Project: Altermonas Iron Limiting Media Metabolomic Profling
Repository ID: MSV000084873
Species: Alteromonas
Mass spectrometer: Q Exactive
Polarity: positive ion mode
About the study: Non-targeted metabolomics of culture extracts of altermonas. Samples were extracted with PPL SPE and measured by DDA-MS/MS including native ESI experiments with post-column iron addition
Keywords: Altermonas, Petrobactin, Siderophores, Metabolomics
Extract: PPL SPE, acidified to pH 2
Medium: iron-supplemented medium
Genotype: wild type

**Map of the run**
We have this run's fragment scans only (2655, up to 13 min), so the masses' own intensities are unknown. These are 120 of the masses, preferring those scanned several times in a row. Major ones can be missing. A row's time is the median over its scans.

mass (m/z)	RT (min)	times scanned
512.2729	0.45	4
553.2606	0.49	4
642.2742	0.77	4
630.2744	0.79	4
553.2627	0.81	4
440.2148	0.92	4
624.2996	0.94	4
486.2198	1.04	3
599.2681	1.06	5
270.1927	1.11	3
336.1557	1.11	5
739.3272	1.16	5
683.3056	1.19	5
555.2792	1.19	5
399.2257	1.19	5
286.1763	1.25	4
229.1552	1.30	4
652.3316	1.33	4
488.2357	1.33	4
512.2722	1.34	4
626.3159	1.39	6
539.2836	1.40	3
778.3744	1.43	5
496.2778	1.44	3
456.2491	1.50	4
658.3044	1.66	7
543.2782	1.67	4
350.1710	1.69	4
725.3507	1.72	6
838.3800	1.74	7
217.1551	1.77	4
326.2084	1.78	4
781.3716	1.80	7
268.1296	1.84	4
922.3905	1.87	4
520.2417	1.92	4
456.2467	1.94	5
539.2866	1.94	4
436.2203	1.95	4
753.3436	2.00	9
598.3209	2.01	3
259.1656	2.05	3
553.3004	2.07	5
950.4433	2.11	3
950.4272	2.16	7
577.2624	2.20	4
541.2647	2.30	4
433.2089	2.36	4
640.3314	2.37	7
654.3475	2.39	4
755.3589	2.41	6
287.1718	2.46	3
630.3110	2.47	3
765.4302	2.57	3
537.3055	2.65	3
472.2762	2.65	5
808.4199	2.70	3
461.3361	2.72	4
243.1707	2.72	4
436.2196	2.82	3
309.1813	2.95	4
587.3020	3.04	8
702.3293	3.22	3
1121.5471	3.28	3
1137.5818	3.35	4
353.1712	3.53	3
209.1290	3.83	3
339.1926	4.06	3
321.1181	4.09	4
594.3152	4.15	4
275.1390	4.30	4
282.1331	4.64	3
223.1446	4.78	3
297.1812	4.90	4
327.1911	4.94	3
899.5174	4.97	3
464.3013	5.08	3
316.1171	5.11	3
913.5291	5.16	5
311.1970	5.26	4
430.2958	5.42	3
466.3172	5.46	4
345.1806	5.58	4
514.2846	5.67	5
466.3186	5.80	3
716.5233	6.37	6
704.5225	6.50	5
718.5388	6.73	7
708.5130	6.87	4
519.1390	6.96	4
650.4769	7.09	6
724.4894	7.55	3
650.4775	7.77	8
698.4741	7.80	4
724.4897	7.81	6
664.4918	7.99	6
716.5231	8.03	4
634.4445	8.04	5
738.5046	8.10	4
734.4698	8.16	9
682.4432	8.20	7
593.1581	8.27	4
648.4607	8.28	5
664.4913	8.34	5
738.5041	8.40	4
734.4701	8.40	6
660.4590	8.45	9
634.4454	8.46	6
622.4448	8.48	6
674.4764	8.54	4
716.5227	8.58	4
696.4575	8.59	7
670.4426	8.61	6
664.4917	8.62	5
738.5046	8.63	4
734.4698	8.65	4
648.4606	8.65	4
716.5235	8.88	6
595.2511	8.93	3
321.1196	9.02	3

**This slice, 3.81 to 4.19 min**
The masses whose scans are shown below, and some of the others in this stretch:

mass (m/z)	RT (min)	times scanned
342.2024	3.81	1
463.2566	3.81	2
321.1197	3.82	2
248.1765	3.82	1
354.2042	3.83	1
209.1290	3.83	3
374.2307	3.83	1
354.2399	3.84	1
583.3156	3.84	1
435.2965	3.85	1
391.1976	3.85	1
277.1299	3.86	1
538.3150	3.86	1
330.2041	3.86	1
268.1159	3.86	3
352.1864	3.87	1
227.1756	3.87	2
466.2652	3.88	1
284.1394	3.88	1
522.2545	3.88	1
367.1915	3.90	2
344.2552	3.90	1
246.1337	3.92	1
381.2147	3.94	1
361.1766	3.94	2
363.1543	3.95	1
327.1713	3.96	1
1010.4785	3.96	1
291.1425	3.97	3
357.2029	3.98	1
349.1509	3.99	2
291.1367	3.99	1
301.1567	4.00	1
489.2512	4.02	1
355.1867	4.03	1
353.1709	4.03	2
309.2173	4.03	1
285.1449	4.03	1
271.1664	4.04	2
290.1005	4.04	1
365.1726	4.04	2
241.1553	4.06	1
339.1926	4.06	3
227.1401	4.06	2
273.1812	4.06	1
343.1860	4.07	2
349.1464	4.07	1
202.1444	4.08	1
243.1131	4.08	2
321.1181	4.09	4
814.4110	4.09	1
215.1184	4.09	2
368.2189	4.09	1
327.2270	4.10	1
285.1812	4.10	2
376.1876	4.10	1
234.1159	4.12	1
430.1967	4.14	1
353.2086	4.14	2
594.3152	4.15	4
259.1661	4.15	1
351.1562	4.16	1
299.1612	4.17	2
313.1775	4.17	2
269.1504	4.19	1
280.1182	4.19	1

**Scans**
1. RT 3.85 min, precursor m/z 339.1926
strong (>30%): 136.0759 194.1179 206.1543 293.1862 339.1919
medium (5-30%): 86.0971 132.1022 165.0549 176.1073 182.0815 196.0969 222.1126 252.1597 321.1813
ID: Likely formula C17H26N2O5 ([M+H]+, ion C17H27N2O5+). Estimated probability 0.87. Likely class: Carboxylic acids and derivatives.
Fragment ions: 86.0971 = C5H12N+; 132.1022 = C6H14NO2+; 136.0759 = C8H10NO+; 165.0549 = C9H9O3+; 176.1073 = C11H14NO+; 182.0815 = C9H12NO3+; 194.1179 = C11H16NO2+; 196.0969 = C10H14NO3+; 206.1543 = C13H20NO+; 222.1126 = C12H16NO3+; 252.1597 = C14H22NO3+ (C3H5NO2 lost); 293.1862 = C16H25N2O3+ (CH2O2 lost); 321.1813 = C17H25N2O4+ (H2O lost); 339.1919 = C17H27N2O5+ precursor

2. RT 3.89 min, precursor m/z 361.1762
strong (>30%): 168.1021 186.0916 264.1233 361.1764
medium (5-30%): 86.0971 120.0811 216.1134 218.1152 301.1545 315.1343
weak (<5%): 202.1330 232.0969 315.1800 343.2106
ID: Candidate ion formulas, none certain: C19H25N2O5+ 0.55. If right, neutral C19H24N2O5, [M+H]+. If C19H25N2O5+: fragment formulas: 315.1343 C17H19N2O4+, 301.1545 C17H21N2O3+, 264.1233 C14H18NO4+, 232.0969 C13H14NO3+, 186.0916 C12H12NO+, 168.1021 C9H14NO2+, 120.0811 C8H10N+, 86.0971 C5H12N+.

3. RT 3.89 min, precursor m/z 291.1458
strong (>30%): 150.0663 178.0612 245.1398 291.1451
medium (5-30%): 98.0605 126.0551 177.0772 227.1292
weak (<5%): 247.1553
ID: Likely formula C14H18N4O3 ([M+H]+, ion C14H19N4O3+). Estimated probability 0.98. Likely class: Carboxylic acids and derivatives.
Fragment ions: 98.0605 = C5H8NO+; 126.0551 = C6H8NO2+; 150.0663 = C7H8N3O+; 177.0772 = C8H9N4O+; 178.0612 = C8H8N3O2+; 227.1292 = C13H15N4+ (CH2O2 + H2O lost); 245.1398 = C13H17N4O+ (CH2O2 lost); 247.1553 = C13H19N4O+ (CO2 lost); 291.1451 = C14H19N4O3+ precursor

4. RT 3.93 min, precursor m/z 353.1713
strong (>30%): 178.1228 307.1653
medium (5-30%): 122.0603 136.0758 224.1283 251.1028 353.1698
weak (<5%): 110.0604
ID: Likely formula C17H24N2O6 ([M+H]+, ion C17H25N2O6+). Estimated probability 0.71.
Fragment ions: 110.0604 = C6H8NO+; 122.0603 = C7H8NO+; 136.0758 = C8H10NO+; 178.1228 = C11H16NO+; 224.1283 = C12H18NO3+; 251.1028 = C12H15N2O4+; 307.1653 = C16H23N2O4+ (CH2O2 lost); 353.1698 = C17H25N2O6+ precursor

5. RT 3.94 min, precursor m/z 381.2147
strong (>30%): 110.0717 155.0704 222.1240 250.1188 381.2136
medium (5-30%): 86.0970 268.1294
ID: Likely formula C18H28N4O5 ([M+H]+, ion C18H29N4O5+). Estimated probability 0.95. Likely class: Carboxylic acids and derivatives.
Fragment ions: 86.0970 = C5H12N+; 110.0717 = C5H8N3+; 155.0704 = C8H11O3+; 222.1240 = C11H16N3O2+; 250.1188 = C12H16N3O3+; 268.1294 = C12H18N3O4+; 381.2136 = C18H29N4O5+ precursor

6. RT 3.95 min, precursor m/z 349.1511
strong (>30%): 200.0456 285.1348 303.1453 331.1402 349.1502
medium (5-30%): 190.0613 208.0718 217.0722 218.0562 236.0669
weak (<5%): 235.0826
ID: The ion is C19H22N2NaO3+. Another ion of the same compound would help confirm this.

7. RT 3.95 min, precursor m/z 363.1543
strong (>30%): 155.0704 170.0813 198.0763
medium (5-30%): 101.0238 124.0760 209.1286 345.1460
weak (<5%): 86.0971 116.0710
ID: Likely formula C18H22N2O6 ([M+H]+, ion C18H23N2O6+). Estimated probability 0.97. Likely class: Carboxylic acids and derivatives.
Fragment ions: 86.0971 = C5H12N+; 101.0238 = C4H5O3+; 116.0710 = C5H10NO2+; 124.0760 = C7H10NO+; 155.0704 = C8H11O3+; 170.0813 = C8H12NO3+; 198.0763 = C9H12NO4+; 209.1286 = C11H17N2O2+; 345.1460 = C18H21N2O5+ (H2O lost)
Ranked candidates for C18H22N2O6 [M+H]+: 0.19 O=C(O)CCC(=O)N1CCCC1C(=O)NC(Cc1ccccc1)C(=O)O (in silico); 0.81 none of these

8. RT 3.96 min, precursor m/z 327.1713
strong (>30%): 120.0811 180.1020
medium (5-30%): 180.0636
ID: [M+H]+ of C19H22N2O3; probably COC(=O)C(Cc1ccccc1)NC(=O)C(N)Cc1ccccc1 or a near isomer. Estimated probability 0.78. Likely class: Carboxylic acids and derivatives.
Fragment ions: 120.0811 = C8H10N+; 180.1020 = C10H14NO2+

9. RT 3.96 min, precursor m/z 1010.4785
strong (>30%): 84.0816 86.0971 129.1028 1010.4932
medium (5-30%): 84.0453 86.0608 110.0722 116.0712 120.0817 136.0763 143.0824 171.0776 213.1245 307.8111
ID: Small ions: 136.0763 C8H10NO+, 129.1028 C6H13N2O+, 120.0817 C8H10N+, 116.0712 C5H10NO2+, 86.0971 C5H12N+, 86.0608 C4H8NO+, 84.0816 C5H10N+, 84.0453 C4H6NO+. Possible markers: 136.0763 (tyrosine immonium), 120.0817 (phenylalanine immonium), 86.0971 (leucine or isoleucine immonium).

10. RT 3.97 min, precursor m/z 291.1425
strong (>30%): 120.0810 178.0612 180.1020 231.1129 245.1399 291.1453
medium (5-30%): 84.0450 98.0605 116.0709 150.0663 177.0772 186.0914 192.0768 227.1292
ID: Likely formula C14H18N4O3 ([M+H]+, ion C14H19N4O3+). Estimated probability 0.75.
Fragment ions: 84.0450 = C4H6NO+; 98.0605 = C5H8NO+; 116.0709 = C5H10NO2+; 120.0810 = C8H10N+; 150.0663 = C7H8N3O+; 177.0772 = C8H9N4O+; 178.0612 = C8H8N3O2+; 180.1020 = C10H14NO2+; 186.0914 = C12H12NO+; 192.0768 = C9H10N3O2+ (C5H9NO lost); 227.1292 = C13H15N4+ (CH2O2 + H2O lost); 231.1129 = C13H15N2O2+ (CH4N2O lost); 245.1399 = C13H17N4O+ (CH2O2 lost); 291.1453 = C14H19N4O3+ precursor

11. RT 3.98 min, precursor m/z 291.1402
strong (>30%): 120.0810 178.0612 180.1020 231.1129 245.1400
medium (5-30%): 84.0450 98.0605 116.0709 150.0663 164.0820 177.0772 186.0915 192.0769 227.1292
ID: Small ions: 84.0450 C4H6NO+. Possible markers: 84.0450 (glutamate or glutamine fragment).

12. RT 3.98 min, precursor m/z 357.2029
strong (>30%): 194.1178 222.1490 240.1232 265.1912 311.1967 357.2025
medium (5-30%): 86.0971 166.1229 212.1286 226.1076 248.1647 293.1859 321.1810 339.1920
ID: Likely formula C17H28N2O6 ([M+H]+, ion C17H29N2O6+). Estimated probability 0.95. Likely class: Carboxylic acids and derivatives.
Fragment ions: 86.0971 = C5H12N+; 166.1229 = C10H16NO+; 194.1178 = C11H16NO2+; 212.1286 = C11H18NO3+; 222.1490 = C13H20NO2+; 226.1076 = C11H16NO4+; 240.1232 = C12H18NO4+; 248.1647 = C15H22NO2+; 265.1912 = C15H25N2O2+ (C2H4O4 lost); 293.1859 = C16H25N2O3+ (CH2O2 + H2O lost); 311.1967 = C16H27N2O4+ (CH2O2 lost); 321.1810 = C17H25N2O4+ (2 H2O lost); 339.1920 = C17H27N2O5+ (H2O lost); 357.2025 = C17H29N2O6+ precursor

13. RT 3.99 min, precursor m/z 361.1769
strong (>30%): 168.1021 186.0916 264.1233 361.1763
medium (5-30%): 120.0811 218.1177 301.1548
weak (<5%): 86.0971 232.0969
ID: Candidate ion formulas, none certain: C19H25N2O5+ 0.85. If right, neutral C19H24N2O5, [M+H]+. If C19H25N2O5+: peaks explained: 301.1548 C17H21N2O3+, 264.1233 C14H18NO4+, 232.0969 C13H14NO3+, 218.1177 C13H16NO2+, 186.0916 C12H12NO+, 168.1021 C9H14NO2+, 120.0811 C8H10N+, 86.0971 C5H12N+.

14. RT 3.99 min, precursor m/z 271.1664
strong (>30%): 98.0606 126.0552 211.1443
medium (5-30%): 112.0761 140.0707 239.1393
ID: Losses from the precursor: C2H4O2 to 211.1443. Small ions: 140.0707 C7H10NO2+, 126.0552 C6H8NO2+, 112.0761 C6H10NO+, 98.0606 C5H8NO+. Candidate ion formulas, none certain: C13H23N2O4+ 0.44.

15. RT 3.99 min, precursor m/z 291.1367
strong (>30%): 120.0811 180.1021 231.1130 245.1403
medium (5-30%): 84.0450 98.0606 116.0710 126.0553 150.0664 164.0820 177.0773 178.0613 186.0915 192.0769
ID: Small ions: 126.0553 C6H8NO2+, 120.0811 C8H10N+, 116.0710 C5H10NO2+, 98.0606 C5H8NO+, 84.0450 C4H6NO+. Possible markers: 120.0811 (phenylalanine immonium), 84.0450 (glutamate or glutamine fragment).

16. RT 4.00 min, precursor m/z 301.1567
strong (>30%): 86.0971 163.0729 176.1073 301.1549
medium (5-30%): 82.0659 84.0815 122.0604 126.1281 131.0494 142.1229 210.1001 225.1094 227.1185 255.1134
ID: Tentative composition C17H21N2O3+. Estimated probability 0.80.
Fragment ions: 82.0659 = C5H8N+; 84.0815 = C5H10N+; 86.0971 = C5H12N+; 122.0604 = C7H8NO+; 126.1281 = C8H16N+; 131.0494 = C9H7O+; 142.1229 = C8H16NO+; 176.1073 = C11H14NO+; 210.1001 = C10H14N2O3+•; 227.1185 = C14H15N2O+ (C3H6O2 lost); 255.1134 = C15H15N2O2+ (C2H6O lost); 301.1549 = C17H21N2O3+ precursor

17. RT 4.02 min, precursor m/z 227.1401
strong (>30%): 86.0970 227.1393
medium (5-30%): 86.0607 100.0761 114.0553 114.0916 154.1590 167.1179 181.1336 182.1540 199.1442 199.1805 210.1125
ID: The ion is C11H19N2O3+. Estimated probability 1.00. Likely class: Carboxylic acids and derivatives.
Fragment ions: 86.0607 = C4H8NO+; 86.0970 = C5H12N+; 100.0761 = C5H10NO+; 114.0553 = C5H8NO2+; 114.0916 = C6H12NO+; 167.1179 = C9H15N2O+ (C2H4O2 lost); 181.1336 = C10H17N2O+ (CH2O2 lost); 199.1442 = C10H19N2O2+ (CO lost); 210.1125 = C11H16NO3+ (NH3 lost); 227.1393 = C11H19N2O3+ precursor

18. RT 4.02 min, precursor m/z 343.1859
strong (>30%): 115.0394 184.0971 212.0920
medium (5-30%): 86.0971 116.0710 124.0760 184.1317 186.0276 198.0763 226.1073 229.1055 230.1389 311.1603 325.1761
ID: Likely formula C16H26N2O6 ([M+H]+, ion C16H27N2O6+). Estimated probability 0.99. Likely class: Carboxylic acids and derivatives.
Fragment ions: 86.0971 = C5H12N+; 115.0394 = C5H7O3+; 116.0710 = C5H10NO2+; 124.0760 = C7H10NO+; 184.0971 = C9H14NO3+; 198.0763 = C9H12NO4+; 212.0920 = C10H14NO4+; 226.1073 = C11H16NO4+; 230.1389 = C11H20NO4+; 311.1603 = C15H23N2O5+ (CH4O lost); 325.1761 = C16H25N2O5+ (H2O lost)

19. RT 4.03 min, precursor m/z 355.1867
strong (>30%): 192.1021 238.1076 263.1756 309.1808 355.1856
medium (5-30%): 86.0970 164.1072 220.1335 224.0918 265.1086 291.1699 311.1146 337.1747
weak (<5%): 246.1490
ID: Likely formula C17H26N2O6 ([M+H]+, ion C17H27N2O6+). Estimated probability 0.85. Likely class: Carboxylic acids and derivatives.
Fragment ions: 86.0970 = C5H12N+; 164.1072 = C10H14NO+; 192.1021 = C11H14NO2+; 220.1335 = C13H18NO2+; 224.0918 = C11H14NO4+; 238.1076 = C12H16NO4+; 246.1490 = C15H20NO2+; 263.1756 = C15H23N2O2+ (C2H4O4 lost); 265.1086 = C14H17O5+ (C3H10N2O lost); 291.1699 = C16H23N2O3+ (CH2O2 + H2O lost); 309.1808 = C16H25N2O4+ (CH2O2 lost); 355.1856 = C17H27N2O6+ precursor

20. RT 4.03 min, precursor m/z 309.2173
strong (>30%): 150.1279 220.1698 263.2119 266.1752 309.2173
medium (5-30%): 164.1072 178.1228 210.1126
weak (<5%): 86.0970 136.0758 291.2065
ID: Likely formula C17H28N2O3 ([M+H]+, ion C17H29N2O3+). Estimated probability 0.81.
Fragment ions: 86.0970 = C5H12N+; 136.0758 = C8H10NO+; 150.1279 = C10H16N+; 164.1072 = C10H14NO+; 178.1228 = C11H16NO+; 210.1126 = C11H16NO3+ (C6H13N lost); 220.1698 = C14H22NO+ (C3H7NO2 lost); 263.2119 = C16H27N2O+ (CH2O2 lost); 266.1752 = C15H24NO3+ (C2H5N lost); 291.2065 = C17H27N2O2+ (H2O lost); 309.2173 = C17H29N2O3+ precursor

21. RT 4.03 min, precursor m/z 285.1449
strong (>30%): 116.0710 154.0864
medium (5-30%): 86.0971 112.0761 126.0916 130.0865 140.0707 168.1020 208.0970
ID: Likely formula C13H20N2O5 ([M+H]+, ion C13H21N2O5+). Estimated probability 0.87.
Fragment ions: 86.0971 = C5H12N+; 112.0761 = C6H10NO+; 116.0710 = C5H10NO2+; 126.0916 = C7H12NO+; 130.0865 = C6H12NO2+; 140.0707 = C7H10NO2+; 154.0864 = C8H12NO2+; 168.1020 = C9H14NO2+; 208.0970 = C11H14NO3+ (C2H7NO2 lost)

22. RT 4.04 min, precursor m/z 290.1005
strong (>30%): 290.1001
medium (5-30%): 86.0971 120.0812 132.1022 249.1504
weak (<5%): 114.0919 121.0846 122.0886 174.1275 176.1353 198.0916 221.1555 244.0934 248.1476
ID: Tentative composition C13H17NNaO5+. Another ion of the same compound would help confirm this. Estimated probability 0.85.
Fragment ions: 86.0971 = C5H12N+; 114.0919 = C6H12NO+; 120.0812 = C8H10N+; 132.1022 = C6H14NO2+; 198.0916 = C13H12NO+; 290.1001 = C13H17NNaO5+ precursor

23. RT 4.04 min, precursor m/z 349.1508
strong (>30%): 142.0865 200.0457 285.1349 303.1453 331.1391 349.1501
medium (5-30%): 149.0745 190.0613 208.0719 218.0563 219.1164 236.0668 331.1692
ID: Tentative composition C16H21N4O5+. Estimated probability 0.51.
Fragment ions: 142.0865 = C7H12NO2+; 190.0613 = C9H8N3O2+; 200.0457 = C10H6N3O2+; 208.0719 = C9H10N3O3+; 218.0563 = C10H8N3O3+; 236.0668 = C10H10N3O4+; 285.1349 = C15H17N4O2+ (CH2O2 + H2O lost); 303.1453 = C15H19N4O3+ (CH2O2 lost); 349.1501 = C16H21N4O5+ precursor

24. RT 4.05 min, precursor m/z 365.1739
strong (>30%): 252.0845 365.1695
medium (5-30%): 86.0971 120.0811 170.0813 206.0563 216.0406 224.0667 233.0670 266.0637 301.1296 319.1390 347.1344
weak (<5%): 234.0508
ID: Small ions: 120.0811 C8H10N+, 86.0971 C5H12N+.

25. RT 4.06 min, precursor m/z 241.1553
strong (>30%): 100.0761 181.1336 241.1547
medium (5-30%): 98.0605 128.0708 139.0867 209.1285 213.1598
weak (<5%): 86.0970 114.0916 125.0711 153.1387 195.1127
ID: Likely formula C12H20N2O3 ([M+H]+, ion C12H21N2O3+). Estimated probability 0.86. Likely class: Carboxylic acids and derivatives.
Fragment ions: 86.0970 = C5H12N+; 98.0605 = C5H8NO+; 100.0761 = C5H10NO+; 114.0916 = C6H12NO+; 125.0711 = C6H9N2O+; 128.0708 = C6H10NO2+; 139.0867 = C7H11N2O+; 153.1387 = C9H17N2+ (C3H4O3 lost); 181.1336 = C10H17N2O+ (C2H4O2 lost); 195.1127 = C10H15N2O2+ (C2H6O lost); 209.1285 = C11H17N2O2+ (CH4O lost); 213.1598 = C11H21N2O2+ (CO lost); 241.1547 = C12H21N2O3+ precursor
Ranked candidates for C12H20N2O3 [M+H]+: 0.21 Gallaecimonamide B, COC12CCCN1C(=O)C(CC(C)C)NC2=O; 0.13 Methylcordysinin A, COC1CCC2C(=O)NC(CC(C)C)C(=O)N12; 0.66 none of these

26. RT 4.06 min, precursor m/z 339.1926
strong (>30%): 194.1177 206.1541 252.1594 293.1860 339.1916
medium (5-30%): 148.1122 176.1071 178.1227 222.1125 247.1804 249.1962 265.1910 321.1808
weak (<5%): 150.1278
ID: Elutes with scan 12, and together they fit one molecule, C17H28N2O6, as [M+H]+ there and [M+H-H2O]+ here. That would make the ion C17H27N2O5+.
Fragment ions: 148.1122 = C10H14N+; 150.1278 = C10H16N+; 176.1071 = C11H14NO+; 178.1227 = C11H16NO+; 194.1177 = C11H16NO2+; 206.1541 = C13H20NO+; 222.1125 = C12H16NO3+; 247.1804 = C15H23N2O+ (C2H4O4 lost); 249.1962 = C15H25N2O+ (C2H2O4 lost); 252.1594 = C14H22NO3+ (C3H5NO2 lost); 265.1910 = C15H25N2O2+ (C2H2O3 lost); 293.1860 = C16H25N2O3+ (CH2O2 lost); 321.1808 = C17H25N2O4+ (H2O lost); 339.1916 = C17H27N2O5+ precursor

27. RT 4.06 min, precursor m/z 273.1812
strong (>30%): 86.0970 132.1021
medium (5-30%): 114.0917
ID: Likely formula C13H24N2O4 ([M+H]+, ion C13H25N2O4+). Estimated probability 0.99. Likely class: Carboxylic acids and derivatives.
Fragment ions: 86.0970 = C5H12N+; 114.0917 = C6H12NO+; 132.1021 = C6H14NO2+

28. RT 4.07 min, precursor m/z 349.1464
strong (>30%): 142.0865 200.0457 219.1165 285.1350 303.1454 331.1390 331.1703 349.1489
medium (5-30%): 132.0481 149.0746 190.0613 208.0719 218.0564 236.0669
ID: Small ions: 142.0865 C7H12NO2+.

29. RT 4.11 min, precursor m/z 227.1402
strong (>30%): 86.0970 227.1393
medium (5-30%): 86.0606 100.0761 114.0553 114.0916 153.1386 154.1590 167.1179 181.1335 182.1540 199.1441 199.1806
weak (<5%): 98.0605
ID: Likely formula C11H18N2O3 ([M+H]+, ion C11H19N2O3+). Estimated probability 0.86. Likely class: Carboxylic acids and derivatives.
Fragment ions: 86.0606 = C4H8NO+; 86.0970 = C5H12N+; 98.0605 = C5H8NO+; 100.0761 = C5H10NO+; 114.0553 = C5H8NO2+; 114.0916 = C6H12NO+; 153.1386 = C9H17N2+ (C2H2O3 lost); 167.1179 = C9H15N2O+ (C2H4O2 lost); 181.1335 = C10H17N2O+ (CH2O2 lost); 199.1441 = C10H19N2O2+ (CO lost); 227.1393 = C11H19N2O3+ precursor
Ranked candidates for C11H18N2O3 [M+H]+: 0.15 cyclo(L-Leu-L-4-Hyp), CC(C)CC1NC(=O)C2CC(O)CN2C1=O; 0.11 CC(C)CC1NC(=O)C2C(O)CCN2C1=O; 0.06 CCC(C)C1NC(=O)C2CC(O)CN2C1=O; 0.04 CCC(C)C1NC(=O)C2C(O)CCN2C1=O; 0.03 CC(C)CC1N=C(O)C2CCC(O)N2C1=O; 0.61 none of these

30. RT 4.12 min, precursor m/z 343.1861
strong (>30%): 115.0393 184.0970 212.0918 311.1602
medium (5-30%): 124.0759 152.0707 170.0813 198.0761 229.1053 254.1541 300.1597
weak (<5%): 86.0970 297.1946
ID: Likely formula C16H26N2O6 ([M+H]+, ion C16H27N2O6+). Estimated probability 0.99. Likely class: Carboxylic acids and derivatives.
Fragment ions: 86.0970 = C5H12N+; 115.0393 = C5H7O3+; 124.0759 = C7H10NO+; 152.0707 = C8H10NO2+; 170.0813 = C8H12NO3+; 184.0970 = C9H14NO3+; 198.0761 = C9H12NO4+; 212.0918 = C10H14NO4+; 311.1602 = C15H23N2O5+ (CH4O lost)

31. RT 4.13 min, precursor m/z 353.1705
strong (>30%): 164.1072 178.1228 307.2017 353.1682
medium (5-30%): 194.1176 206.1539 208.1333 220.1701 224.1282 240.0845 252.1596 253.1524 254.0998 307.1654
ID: Losses from the precursor: CH2O2 to 307.1654, C5H7NO3 to 224.1282.

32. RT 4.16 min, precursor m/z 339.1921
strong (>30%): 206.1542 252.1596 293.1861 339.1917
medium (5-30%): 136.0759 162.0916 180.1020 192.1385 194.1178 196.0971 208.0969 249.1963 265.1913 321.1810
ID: Elutes with scan 12, and the two masses fit one molecule, C17H28N2O6, as [M+H]+ there and [M+H-H2O]+ here. That would make the ion C17H27N2O5+.
Fragment ions: 136.0759 = C8H10NO+; 162.0916 = C10H12NO+; 180.1020 = C10H14NO2+; 192.1385 = C12H18NO+; 194.1178 = C11H16NO2+; 196.0971 = C10H14NO3+; 206.1542 = C13H20NO+; 208.0969 = C11H14NO3+; 249.1963 = C15H25N2O+ (C2H2O4 lost); 252.1596 = C14H22NO3+ (C3H5NO2 lost); 265.1913 = C15H25N2O2+ (C2H2O3 lost); 293.1861 = C16H25N2O3+ (CH2O2 lost); 321.1810 = C17H25N2O4+ (H2O lost); 339.1917 = C17H27N2O5+ precursor

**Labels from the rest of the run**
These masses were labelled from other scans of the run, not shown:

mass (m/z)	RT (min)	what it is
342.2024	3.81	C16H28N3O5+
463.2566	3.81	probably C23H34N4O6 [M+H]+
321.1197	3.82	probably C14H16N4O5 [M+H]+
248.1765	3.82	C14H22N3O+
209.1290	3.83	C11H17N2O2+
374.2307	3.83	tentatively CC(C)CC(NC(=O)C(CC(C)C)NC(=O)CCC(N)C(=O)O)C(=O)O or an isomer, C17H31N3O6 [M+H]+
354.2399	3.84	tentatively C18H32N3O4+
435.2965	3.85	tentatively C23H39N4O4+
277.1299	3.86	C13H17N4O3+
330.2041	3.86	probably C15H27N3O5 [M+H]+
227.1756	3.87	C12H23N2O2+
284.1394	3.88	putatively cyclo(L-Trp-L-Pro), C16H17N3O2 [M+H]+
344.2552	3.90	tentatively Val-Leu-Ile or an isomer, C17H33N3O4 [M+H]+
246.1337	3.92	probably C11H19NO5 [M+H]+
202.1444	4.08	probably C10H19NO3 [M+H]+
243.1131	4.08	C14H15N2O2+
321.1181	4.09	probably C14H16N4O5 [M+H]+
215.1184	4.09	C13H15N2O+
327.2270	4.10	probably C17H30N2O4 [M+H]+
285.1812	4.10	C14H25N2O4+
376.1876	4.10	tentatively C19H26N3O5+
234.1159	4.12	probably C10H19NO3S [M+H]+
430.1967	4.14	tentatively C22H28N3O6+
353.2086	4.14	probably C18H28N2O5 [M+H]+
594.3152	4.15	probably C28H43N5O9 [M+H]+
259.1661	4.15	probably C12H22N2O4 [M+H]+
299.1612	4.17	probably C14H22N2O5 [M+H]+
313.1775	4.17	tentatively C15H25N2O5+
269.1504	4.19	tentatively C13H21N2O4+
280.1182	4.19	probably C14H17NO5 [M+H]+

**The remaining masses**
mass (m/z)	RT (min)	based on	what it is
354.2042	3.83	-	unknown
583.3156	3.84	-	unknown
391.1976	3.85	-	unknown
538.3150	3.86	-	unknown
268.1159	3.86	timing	probably [M+Na]+ of the molecule that gives 246.1337 (C11H19NO5)
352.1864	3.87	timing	probably [M+Na]+ of the molecule that gives 330.2041 (C15H27N3O5)
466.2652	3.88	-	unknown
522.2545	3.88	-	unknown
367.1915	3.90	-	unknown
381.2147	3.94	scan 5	probably C18H28N4O5 [M+H]+
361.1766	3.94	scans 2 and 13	unknown
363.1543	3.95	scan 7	probably C18H22N2O6 [M+H]+
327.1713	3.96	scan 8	likely COC(=O)C(Cc1ccccc1)NC(=O)C(N)Cc1ccccc1 or an isomer, C19H22N2O3 [M+H]+
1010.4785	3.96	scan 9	unknown
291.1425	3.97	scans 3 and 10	probably C14H18N4O3 [M+H]+
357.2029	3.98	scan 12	probably C17H28N2O6 [M+H]+
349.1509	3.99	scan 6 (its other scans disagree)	probably C19H22N2NaO3+
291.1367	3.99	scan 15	unknown
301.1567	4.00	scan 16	tentatively C17H21N2O3+
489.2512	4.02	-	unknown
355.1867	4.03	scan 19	probably C17H26N2O6 [M+H]+
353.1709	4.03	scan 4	probably C17H24N2O6 [M+H]+
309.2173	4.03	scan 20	probably C17H28N2O3 [M+H]+
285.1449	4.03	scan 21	probably C13H20N2O5 [M+H]+
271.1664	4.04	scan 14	unknown
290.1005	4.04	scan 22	tentatively C13H17NNaO5+
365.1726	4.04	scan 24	unknown
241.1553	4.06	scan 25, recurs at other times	probably C12H20N2O3 [M+H]+ (perhaps background, or a peak's tail)
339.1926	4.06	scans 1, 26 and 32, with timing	probably [M+H-H2O]+ of the molecule that gives 357.2029 (C17H28N2O6)
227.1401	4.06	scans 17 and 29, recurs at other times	probably C11H18N2O3 [M+H]+ (perhaps background, or a peak's tail)
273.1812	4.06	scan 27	probably C13H24N2O4 [M+H]+
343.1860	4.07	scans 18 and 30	probably C16H26N2O6 [M+H]+
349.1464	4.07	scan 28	unknown
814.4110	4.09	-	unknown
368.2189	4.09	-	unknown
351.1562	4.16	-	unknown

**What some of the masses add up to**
- At 3.86 min, 2 masses probably come from one molecule, C15H27N3O5: 330.2041 [M+H]+ and 352.1864 [M+Na]+.
- At 3.92 min, 2 masses probably come from one molecule, C11H19NO5: 246.1337 [M+H]+ and 268.1159 [M+Na]+.
- At 3.98 min, 2 masses probably come from one molecule, C17H28N2O6: 357.2029 [M+H]+ and 339.1926 [M+H-H2O]+.